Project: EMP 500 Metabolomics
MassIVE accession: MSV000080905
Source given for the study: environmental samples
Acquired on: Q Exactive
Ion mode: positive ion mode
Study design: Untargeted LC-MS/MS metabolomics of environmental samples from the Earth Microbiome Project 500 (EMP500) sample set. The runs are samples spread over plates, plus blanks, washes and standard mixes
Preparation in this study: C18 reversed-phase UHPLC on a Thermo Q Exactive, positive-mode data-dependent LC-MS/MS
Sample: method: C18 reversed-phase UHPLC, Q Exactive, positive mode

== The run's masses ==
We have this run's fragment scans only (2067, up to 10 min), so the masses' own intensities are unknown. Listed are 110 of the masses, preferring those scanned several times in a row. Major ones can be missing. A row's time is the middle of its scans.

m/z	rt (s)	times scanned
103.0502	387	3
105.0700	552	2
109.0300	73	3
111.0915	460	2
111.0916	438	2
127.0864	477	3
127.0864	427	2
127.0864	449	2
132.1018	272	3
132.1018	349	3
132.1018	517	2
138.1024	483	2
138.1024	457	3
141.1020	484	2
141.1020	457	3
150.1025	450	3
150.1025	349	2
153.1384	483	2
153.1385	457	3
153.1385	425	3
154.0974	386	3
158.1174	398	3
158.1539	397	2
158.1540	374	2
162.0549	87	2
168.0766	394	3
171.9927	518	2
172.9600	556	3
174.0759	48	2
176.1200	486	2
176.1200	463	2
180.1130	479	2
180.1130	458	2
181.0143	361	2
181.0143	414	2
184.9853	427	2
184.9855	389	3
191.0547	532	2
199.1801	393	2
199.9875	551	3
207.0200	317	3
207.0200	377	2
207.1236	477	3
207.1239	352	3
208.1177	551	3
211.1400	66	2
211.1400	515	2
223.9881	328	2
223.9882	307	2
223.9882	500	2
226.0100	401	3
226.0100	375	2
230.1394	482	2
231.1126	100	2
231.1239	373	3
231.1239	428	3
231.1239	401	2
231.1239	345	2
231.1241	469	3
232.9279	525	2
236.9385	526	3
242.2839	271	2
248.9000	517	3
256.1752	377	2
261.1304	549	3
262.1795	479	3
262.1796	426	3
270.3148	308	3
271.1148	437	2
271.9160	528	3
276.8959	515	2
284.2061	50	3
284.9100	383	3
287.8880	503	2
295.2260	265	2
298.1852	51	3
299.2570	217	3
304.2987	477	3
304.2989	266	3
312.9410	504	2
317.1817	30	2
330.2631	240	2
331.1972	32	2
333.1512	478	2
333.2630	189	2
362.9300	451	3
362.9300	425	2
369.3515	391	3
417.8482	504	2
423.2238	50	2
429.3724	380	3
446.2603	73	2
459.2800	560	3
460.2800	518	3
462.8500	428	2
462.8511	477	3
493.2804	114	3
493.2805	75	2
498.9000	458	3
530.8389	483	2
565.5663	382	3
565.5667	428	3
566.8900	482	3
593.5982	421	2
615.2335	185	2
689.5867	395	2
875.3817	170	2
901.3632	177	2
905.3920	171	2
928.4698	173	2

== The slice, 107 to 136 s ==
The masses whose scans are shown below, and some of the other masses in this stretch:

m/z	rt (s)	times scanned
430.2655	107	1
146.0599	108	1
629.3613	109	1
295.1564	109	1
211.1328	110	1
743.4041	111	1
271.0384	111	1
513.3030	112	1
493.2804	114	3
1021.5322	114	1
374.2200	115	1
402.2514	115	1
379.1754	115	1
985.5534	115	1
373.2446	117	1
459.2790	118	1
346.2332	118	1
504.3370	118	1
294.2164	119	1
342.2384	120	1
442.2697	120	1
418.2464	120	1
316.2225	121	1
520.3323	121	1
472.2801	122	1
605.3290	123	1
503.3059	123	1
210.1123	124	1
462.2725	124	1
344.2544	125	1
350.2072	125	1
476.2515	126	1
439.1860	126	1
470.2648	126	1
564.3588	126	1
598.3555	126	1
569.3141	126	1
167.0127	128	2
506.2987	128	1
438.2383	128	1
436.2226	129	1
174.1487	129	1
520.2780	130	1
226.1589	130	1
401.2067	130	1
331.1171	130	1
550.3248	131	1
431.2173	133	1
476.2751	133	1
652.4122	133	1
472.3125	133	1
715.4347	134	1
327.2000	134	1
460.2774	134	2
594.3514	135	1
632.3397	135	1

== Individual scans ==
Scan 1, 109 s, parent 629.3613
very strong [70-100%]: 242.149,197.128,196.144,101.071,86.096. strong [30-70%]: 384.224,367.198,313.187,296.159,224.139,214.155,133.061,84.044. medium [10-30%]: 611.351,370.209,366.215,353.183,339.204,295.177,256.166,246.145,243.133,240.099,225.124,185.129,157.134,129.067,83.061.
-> C27H49N8O9+; most likely C27H48N8O9 as [M+H]+. No structure assigned.
Annotated peaks:
  83.061: C4H7N2+
  84.044: C4H6NO+
  86.096: C5H12N+
  101.071: C4H9N2O+
  129.067: C5H9N2O2+
  133.061: C4H9N2O3+
  157.134: C8H17N2O+
  185.129: C9H17N2O2+
  196.144: C10H18N3O+
  197.128: C10H17N2O2+
  214.155: C10H20N3O2+
  224.139: C11H18N3O2+
  225.124: C11H17N2O3+
  240.099: C11H10N7+
  242.149: C11H20N3O3+
  243.133: C11H19N2O4+
  256.166: C12H22N3O3+
  295.177: C14H23N4O3+
  367.198: C17H27N4O5+
  370.209: C16H28N5O5+
  611.351: C27H47N8O8+ (H2O lost)

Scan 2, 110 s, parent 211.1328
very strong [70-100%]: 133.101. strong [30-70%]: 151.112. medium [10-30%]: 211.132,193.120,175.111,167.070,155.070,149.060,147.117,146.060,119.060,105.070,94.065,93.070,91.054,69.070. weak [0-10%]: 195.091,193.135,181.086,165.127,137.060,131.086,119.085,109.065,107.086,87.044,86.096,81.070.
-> Formula C12H18O3, ion [M+H]+. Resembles Jasmonic acid (CCC=CCC1C(=O)CCC1CC(=O)O) but not peak for peak; possibly an isomer. Class: Fatty Acyls.
Annotated peaks:
  69.070: C5H9+
  81.070: C6H9+
  91.054: C7H7+
  93.070: C7H9+
  105.070: C8H9+
  107.086: C8H11+
  109.065: C7H9O+
  119.085: C9H11+ (C3H8O3 lost)
  131.086: C10H11+
  133.101: C10H13+ (C2H6O3 lost)
  137.060: C8H9O2+ (C4H10O lost)
  147.117: C11H15+ (CH2O2 + H2O lost)
  151.112: C10H15O+ (C2H4O2 lost)
  155.070: C8H11O3+ (C4H8 lost)
  165.127: C11H17O+ (CH2O2 lost)
  175.111: C12H15O+ (2 H2O lost)
  211.132: C12H19O3+ precursor

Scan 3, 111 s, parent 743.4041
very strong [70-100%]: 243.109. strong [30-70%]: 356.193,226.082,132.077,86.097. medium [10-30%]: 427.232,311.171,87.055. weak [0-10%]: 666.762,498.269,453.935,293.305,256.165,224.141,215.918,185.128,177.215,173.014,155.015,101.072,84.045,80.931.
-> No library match. Formula: undetermined. Small ions: 101.072 C4H9N2O+, 87.055 C3H7N2O+, 86.097 C5H12N+, 84.045 C4H6NO+.

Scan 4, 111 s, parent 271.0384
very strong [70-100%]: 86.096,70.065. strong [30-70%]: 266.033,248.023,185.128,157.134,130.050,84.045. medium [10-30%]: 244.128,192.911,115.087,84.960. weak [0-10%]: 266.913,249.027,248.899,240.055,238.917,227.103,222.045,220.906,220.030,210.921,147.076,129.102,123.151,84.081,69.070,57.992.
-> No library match. Formula: undetermined. Small ions: 130.050 C5H8NO3+, 84.045 C4H6NO+, 70.065 C4H8N+, 69.070 C5H9+.

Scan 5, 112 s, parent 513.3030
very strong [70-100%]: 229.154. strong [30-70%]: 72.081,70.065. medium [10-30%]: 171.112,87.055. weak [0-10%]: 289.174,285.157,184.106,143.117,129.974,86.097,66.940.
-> C23H41N6O7+; most likely C23H40N6O7 as [M+H]+. No structure assigned. Class: Polypeptides. A better scan would help confirm this.
Annotated peaks:
  70.065: C4H8N+
  72.081: C4H10N+
  86.097: C5H12N+
  87.055: C3H7N2O+
  143.117: C7H15N2O+
  171.112: C8H15N2O2+
  229.154: C11H21N2O3+

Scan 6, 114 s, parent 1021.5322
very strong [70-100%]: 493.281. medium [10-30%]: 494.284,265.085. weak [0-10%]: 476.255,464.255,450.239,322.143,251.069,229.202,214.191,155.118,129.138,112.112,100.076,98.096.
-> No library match. Formula: undetermined. Small ions: 155.118 C8H15N2O+, 98.096 C6H12N+.

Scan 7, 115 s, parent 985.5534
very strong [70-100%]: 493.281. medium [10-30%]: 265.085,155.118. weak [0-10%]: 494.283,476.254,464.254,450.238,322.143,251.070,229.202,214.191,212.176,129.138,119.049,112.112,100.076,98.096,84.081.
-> Best ion formula, uncertain: C56H73N8O8+.
Annotated peaks:
  98.096: C6H12N+
  155.118: C8H15N2O+
  214.191: C11H24N3O+
  229.202: C11H25N4O+
  251.070: C16H11O3+

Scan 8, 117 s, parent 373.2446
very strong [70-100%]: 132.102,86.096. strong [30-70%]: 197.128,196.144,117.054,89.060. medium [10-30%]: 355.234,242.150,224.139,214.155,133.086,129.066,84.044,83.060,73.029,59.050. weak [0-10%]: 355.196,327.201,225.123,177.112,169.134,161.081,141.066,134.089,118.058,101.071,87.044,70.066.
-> C17H33N4O5+; most likely C17H32N4O5 as [M+H]+. No structure assigned.
Annotated peaks:
  59.050: C3H7O+
  73.029: C3H5O2+
  83.060: C4H7N2+
  84.044: C4H6NO+
  86.096: C5H12N+
  87.044: C4H7O2+
  101.071: C4H9N2O+
  117.054: C5H9O3+
  129.066: C5H9N2O2+
  132.102: C6H14NO2+
  141.066: C6H9N2O2+
  161.081: C7H13O4+
  169.134: C9H17N2O+
  196.144: C10H18N3O+
  197.128: C10H17N2O2+
  214.155: C10H20N3O2+
  224.139: C11H18N3O2+
  225.123: C11H17N2O3+
  242.150: C11H20N3O3+
  355.234: C17H31N4O4+ (H2O lost)

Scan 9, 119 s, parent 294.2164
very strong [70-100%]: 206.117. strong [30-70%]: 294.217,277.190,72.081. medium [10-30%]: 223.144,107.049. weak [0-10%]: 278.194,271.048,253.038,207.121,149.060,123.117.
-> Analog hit: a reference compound | NCCCCNCCCNC(=O)C=Cc1ccccc1 | [M+H]+ | delta +18.0106 | +H2O. Ion formula C16H28N3O2+. Reads as water added: a hydrated form, or a less dehydrated ion of the same compound. The scaffold is a hypothesis.
Annotated peaks:
  72.081: C4H10N+
  149.060: C9H9O2+
  206.117: C12H16NO2+ (C4H12N2 lost)
  223.144: C12H19N2O2+ (C4H9N lost)
  277.190: C16H25N2O2+ (NH3 lost)
  294.217: C16H28N3O2+ precursor

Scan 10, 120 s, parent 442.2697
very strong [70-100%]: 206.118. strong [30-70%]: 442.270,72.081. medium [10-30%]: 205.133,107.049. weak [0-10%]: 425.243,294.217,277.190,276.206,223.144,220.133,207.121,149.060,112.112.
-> C25H36N3O4+; most likely C25H35N3O4 as [M+H]+. No structure assigned. Class: Phenols.
Annotated peaks:
  72.081: C4H10N+
  107.049: C7H7O+
  149.060: C9H9O2+
  205.133: C12H17N2O+
  206.118: C12H16NO2+
  220.133: C13H18NO2+
  276.206: C16H26N3O+
  277.190: C16H25N2O2+
  294.217: C16H28N3O2+
  425.243: C25H33N2O4+ (NH3 lost)
  442.270: C25H36N3O4+ precursor
Structure candidates for C25H35N3O4 [M+H]+, most likely first:
  NCCCCN(CCCNC(=O)CCc1ccc(O)cc1)C(=O)CCc1ccc(O)cc1 (in silico), p=0.17
  O=C(CCc1ccc(O)cc1)NCCCCNCCCNC(=O)CCc1ccc(O)cc1 (in silico), p=0.03
  not listed, p=0.80

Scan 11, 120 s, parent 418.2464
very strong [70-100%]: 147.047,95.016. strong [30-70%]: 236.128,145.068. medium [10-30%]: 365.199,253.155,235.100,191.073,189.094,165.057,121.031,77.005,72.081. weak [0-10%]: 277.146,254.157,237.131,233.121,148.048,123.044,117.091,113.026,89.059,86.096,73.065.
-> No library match. Formula: undetermined. Small ions: 123.044 C7H7O2+, 72.081 C4H10N+.

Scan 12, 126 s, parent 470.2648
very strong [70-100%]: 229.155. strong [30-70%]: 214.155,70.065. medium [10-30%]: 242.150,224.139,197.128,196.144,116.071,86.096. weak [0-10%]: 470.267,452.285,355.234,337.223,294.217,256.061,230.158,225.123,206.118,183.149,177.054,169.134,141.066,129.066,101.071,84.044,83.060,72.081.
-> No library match. Ranked ion formulas (unconfirmed): C26H36N3O5+ 0.13. Small ions: 141.066 C6H9N2O2+, 129.066 C5H9N2O2+, 116.071 C5H10NO2+, 86.096 C5H12N+, 84.044 C4H6NO+, 70.065 C4H8N+.

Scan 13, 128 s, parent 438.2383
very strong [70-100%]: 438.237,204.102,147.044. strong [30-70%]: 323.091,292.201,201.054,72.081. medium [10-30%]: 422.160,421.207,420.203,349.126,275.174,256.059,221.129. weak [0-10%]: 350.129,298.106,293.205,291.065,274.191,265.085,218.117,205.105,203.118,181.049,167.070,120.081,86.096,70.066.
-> [M+H]+ of C25H31N3O4; probably Dicoumaroyl Spermidine, O=C(C=Cc1ccc(O)cc1)NCCCCNCCCNC(=O)C=Cc1ccc(O)cc1 or a near isomer.
Annotated peaks:
  70.066: C4H8N+
  72.081: C4H10N+
  86.096: C5H12N+
  120.081: C8H10N+
  147.044: C9H7O2+
  167.070: C9H11O3+
  181.049: C9H9O4+
  201.054: C12H9O3+
  203.118: C12H15N2O+
  204.102: C12H14NO2+
  221.129: C12H17N2O2+
  256.059: C14H10NO4+
  274.191: C16H24N3O+
  292.201: C16H26N3O2+
  298.106: C17H16NO4+
  420.203: C25H28N2O4+•
  438.237: C25H32N3O4+ precursor
Structure candidates for C25H31N3O4 [M+H]+, most likely first:
  Dicoumaroyl Spermidine, O=C(C=Cc1ccc(O)cc1)NCCCCNCCCNC(=O)C=Cc1ccc(O)cc1, p=0.41
  O=C1CC(c2ccc(O)cc2)NCCCN(C(=O)C=Cc2ccc(O)cc2)CCCCN1, p=0.10
  not listed, p=0.49

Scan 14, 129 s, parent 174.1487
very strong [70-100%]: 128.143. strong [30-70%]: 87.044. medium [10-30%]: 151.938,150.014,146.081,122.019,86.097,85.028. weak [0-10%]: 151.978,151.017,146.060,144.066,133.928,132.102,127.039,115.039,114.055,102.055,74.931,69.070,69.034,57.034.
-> C9H20NO2+; most likely C9H19NO2 as [M+H]+. No structure assigned. Class: Carboxylic acids and derivatives.
Annotated peaks:
  57.034: C3H5O+
  69.070: C5H9+
  85.028: C4H5O2+
  86.097: C5H12N+ (C4H8O2 lost)
  87.044: C4H7O2+ (C5H13N lost)
  102.055: C4H8NO2+ (C5H12 lost)
  128.143: C8H18N+ (CH2O2 lost)

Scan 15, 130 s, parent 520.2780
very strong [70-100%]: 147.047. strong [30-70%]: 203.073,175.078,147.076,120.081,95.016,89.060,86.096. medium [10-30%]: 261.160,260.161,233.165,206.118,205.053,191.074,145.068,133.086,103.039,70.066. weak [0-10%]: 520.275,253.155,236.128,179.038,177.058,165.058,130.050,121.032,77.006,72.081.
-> Best ion formula, uncertain: C25H38N5O7+. A better scan would help confirm this.
Annotated peaks:
  70.066: C4H8N+
  72.081: C4H10N+
  86.096: C5H12N+
  103.039: C4H7O3+
  120.081: C8H10N+
  130.050: C5H8NO3+
  147.076: C5H11N2O3+
  191.074: C14H9N+•
  203.073: C15H9N+•
  206.118: C12H16NO2+
  233.165: C14H21N2O+
  236.128: C13H18NO3+
  253.155: C13H21N2O3+
  260.161: C11H22N3O4+
  261.160: C15H21N2O2+
  520.275: C25H38N5O7+ precursor

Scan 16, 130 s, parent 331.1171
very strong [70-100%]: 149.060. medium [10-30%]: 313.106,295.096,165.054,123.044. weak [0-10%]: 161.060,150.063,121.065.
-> C18H19O6+; most likely C18H18O6 as [M+H]+. No structure assigned. Class: Furanoid lignans.
Annotated peaks:
  123.044: C7H7O2+
  149.060: C9H9O2+
  161.060: C10H9O2+
  165.054: C9H9O3+
  295.096: C18H15O4+ (2 H2O lost)
  313.106: C18H17O5+ (H2O lost)
Structure candidates for C18H18O6 [M+H]+, most likely first:
  3,4-bis[(3,4-dihydroxyphenyl)methyl]oxolan-2-one, O=C1OCC(Cc2ccc(O)c(O)c2)C1Cc1ccc(O)c(O)c1, p=0.13
  O=C1OCC(Cc2cc(O)cc(O)c2)C1Cc1cc(O)cc(O)c1 (in silico), p=0.06
  not listed, p=0.81

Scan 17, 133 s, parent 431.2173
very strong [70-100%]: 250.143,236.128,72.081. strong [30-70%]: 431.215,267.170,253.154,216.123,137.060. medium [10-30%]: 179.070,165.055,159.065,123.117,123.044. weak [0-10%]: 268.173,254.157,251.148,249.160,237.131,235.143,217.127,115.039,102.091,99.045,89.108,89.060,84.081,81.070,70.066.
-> C23H31N2O6+; most likely C23H30N2O6 as [M+H]+. No structure assigned. Class: Phenols.
Annotated peaks:
  72.081: C4H10N+
  84.081: C5H10N+
  102.091: C5H12NO+
  115.039: C5H7O3+
  123.044: C7H7O2+
  123.117: C9H15+
  137.060: C8H9O2+
  159.065: C7H11O4+
  165.055: C9H9O3+
  179.070: C10H11O3+
  216.123: C10H18NO4+
  235.143: C13H19N2O2+
  236.128: C13H18NO3+
  249.160: C14H21N2O2+
  250.143: C14H20NO3+
  253.154: C13H21N2O3+
  267.170: C14H23N2O3+
  431.215: C23H31N2O6+ precursor
Structure candidates for C23H30N2O6 [M+H]+, most likely first:
  COc1cc(CCC(=O)NCCCCNC(=O)CCc2ccc(O)c(O)c2)ccc1O (in silico), p=0.20
  COc1ccc(CCC(=O)NCCCCNC(=O)CCc2ccc(O)c(O)c2)cc1O (in silico), p=0.03
  not listed, p=0.77

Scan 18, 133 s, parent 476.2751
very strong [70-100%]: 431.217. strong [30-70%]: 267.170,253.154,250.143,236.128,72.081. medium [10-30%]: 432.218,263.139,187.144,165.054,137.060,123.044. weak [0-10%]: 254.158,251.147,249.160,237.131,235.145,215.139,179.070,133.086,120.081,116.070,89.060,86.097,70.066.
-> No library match. Ranked ion formulas (unconfirmed): C25H38N3O6+ 0.15. Precursor loses C2H7N to 431.217. Small ions: 120.081 C8H10N+, 116.070 C5H10NO2+, 89.060 C4H9O2+, 72.081 C4H10N+, 70.066 C4H8N+.

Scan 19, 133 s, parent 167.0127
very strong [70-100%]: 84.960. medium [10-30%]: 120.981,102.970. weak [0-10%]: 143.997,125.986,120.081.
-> Likely inorganic or metal-containing ion.

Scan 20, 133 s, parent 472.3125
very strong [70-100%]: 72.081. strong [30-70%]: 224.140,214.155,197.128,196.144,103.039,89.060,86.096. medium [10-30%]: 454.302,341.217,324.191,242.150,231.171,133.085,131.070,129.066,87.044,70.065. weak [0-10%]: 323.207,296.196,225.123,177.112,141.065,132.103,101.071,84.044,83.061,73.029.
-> C22H42N5O6+; most likely C22H41N5O6 as [M+H]+. No structure assigned. Class: Carboxylic acids and derivatives.
Annotated peaks:
  70.065: C4H8N+
  72.081: C4H10N+
  73.029: C3H5O2+
  83.061: C4H7N2+
  84.044: C4H6NO+
  86.096: C5H12N+
  87.044: C4H7O2+
  103.039: C4H7O3+
  129.066: C5H9N2O2+
  131.070: C6H11O3+
  132.103: C6H14NO2+
  196.144: C10H18N3O+
  197.128: C10H17N2O2+
  214.155: C10H20N3O2+
  224.140: C11H18N3O2+
  225.123: C11H17N2O3+
  231.171: C11H23N2O3+
  242.150: C11H20N3O3+
  296.196: C15H26N3O3+
  323.207: C16H27N4O3+
  324.191: C16H26N3O4+
  341.217: C16H29N4O4+
  454.302: C22H40N5O5+ (H2O lost)

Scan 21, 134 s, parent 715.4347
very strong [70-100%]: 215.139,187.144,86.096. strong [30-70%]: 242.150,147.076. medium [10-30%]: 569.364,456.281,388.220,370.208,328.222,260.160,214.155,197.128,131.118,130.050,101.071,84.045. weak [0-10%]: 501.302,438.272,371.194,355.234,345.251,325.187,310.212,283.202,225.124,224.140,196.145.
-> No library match. Formula: undetermined. Small ions: 147.076 C5H11N2O3+, 131.118 C6H15N2O+, 130.050 C5H8NO3+, 101.071 C4H9N2O+, 86.096 C5H12N+, 84.045 C4H6NO+.

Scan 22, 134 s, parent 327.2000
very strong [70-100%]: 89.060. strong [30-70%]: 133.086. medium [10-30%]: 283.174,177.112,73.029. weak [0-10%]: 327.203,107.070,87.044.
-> Likely heptaethylene glycol, OCCOCCOCCOCCOCCOCCOCCO (C14H30O8, [M+H]+). Class: Organooxygen compounds.
Annotated peaks:
  73.029: C3H5O2+
  87.044: C4H7O2+
  89.060: C4H9O2+ (piece *CCOCCO)
  133.086: C6H13O3+ (piece *CCOCCOCCO)
  177.112: C8H17O4+ (piece *CCOCCOCCOCCO)
  283.174: C12H27O7+ (C2H4O lost)
  327.203: C14H31O8+ precursor
Structure candidates for C14H30O8 [M+H]+, most likely first:
  heptaethylene glycol, OCCOCCOCCOCCOCCOCCOCCO, p=0.74
  not listed, p=0.26

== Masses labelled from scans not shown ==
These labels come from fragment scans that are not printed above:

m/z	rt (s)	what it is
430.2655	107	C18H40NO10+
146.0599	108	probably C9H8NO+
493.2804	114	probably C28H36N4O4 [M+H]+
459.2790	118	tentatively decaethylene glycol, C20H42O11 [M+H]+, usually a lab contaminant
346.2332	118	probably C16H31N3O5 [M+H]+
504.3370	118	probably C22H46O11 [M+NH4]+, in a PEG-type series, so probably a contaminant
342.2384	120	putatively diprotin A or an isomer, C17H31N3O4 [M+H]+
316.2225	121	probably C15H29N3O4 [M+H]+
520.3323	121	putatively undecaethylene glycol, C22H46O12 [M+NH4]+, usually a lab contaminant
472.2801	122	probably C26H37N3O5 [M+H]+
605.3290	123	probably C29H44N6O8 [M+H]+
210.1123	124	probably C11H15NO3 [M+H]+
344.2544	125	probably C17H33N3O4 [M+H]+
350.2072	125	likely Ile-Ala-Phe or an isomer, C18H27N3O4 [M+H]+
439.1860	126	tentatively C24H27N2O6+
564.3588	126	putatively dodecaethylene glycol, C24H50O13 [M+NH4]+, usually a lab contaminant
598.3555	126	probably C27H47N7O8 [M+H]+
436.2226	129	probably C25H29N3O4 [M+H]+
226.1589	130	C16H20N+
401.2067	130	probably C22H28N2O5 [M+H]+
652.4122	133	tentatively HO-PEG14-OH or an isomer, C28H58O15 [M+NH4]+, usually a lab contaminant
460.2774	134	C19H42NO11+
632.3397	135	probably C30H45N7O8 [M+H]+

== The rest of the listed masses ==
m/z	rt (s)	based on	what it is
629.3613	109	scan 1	probably C27H48N8O9 [M+H]+
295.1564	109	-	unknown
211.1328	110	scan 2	tentatively Jasmonic acid or an isomer, C12H18O3 [M+H]+
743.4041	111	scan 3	unknown
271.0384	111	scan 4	unknown
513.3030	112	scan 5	probably C23H40N6O7 [M+H]+
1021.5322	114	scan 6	unknown
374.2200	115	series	probably an ethoxylated polymer, in a series with steps of C2H4O
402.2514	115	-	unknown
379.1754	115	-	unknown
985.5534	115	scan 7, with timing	probably [2M+H]+ of the molecule that gives 493.2804 (C28H36N4O4)
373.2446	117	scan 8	probably C17H32N4O5 [M+H]+
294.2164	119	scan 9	C16H28N3O2+
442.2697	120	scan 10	probably C25H35N3O4 [M+H]+
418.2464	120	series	probably an ethoxylated polymer, in a series with steps of C2H4O
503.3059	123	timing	probably [M+H]+ of the molecule that gives 520.3323 (putatively undecaethylene glycol), usually a lab contaminant
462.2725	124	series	probably an ethoxylated polymer, in a series with steps of C2H4O
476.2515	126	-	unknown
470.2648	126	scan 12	unknown
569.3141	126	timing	probably [M+Na]+ of the molecule that gives 564.3588 (putatively dodecaethylene glycol), usually a lab contaminant
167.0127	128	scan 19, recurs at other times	probably an inorganic or metal-containing ion (perhaps background, or a peak's tail)
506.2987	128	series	probably an ethoxylated polymer, in a series with steps of C2H4O
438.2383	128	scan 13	likely Dicoumaroyl Spermidine or an isomer, C25H31N3O4 [M+H]+
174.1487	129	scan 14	probably C9H19NO2 [M+H]+
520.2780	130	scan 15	tentatively C25H38N5O7+
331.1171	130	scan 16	probably C18H18O6 [M+H]+
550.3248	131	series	probably an ethoxylated polymer, in a series with steps of C2H4O
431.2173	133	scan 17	probably C23H30N2O6 [M+H]+
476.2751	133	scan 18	unknown
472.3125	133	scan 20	probably C22H41N5O6 [M+H]+
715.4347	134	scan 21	unknown
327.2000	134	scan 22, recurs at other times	likely heptaethylene glycol, C14H30O8 [M+H]+, usually a lab contaminant (perhaps background, or a peak's tail)
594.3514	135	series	probably an ethoxylated polymer, in a series with steps of C2H4O

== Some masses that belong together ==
- At 114 s, 2 masses probably come from one molecule, C28H36N4O4: 493.2804 [M+H]+ and 985.5534 [2M+H]+.
- At 121 s, 2 masses probably come from one molecule, putatively undecaethylene glycol (C22H46O12), usually a lab contaminant: 520.3323 [M+NH4]+ and 503.3059 [M+H]+.
- At 126 s, 2 masses probably come from one molecule, putatively dodecaethylene glycol (C24H50O13), usually a lab contaminant: 564.3588 [M+NH4]+ and 569.3141 [M+Na]+.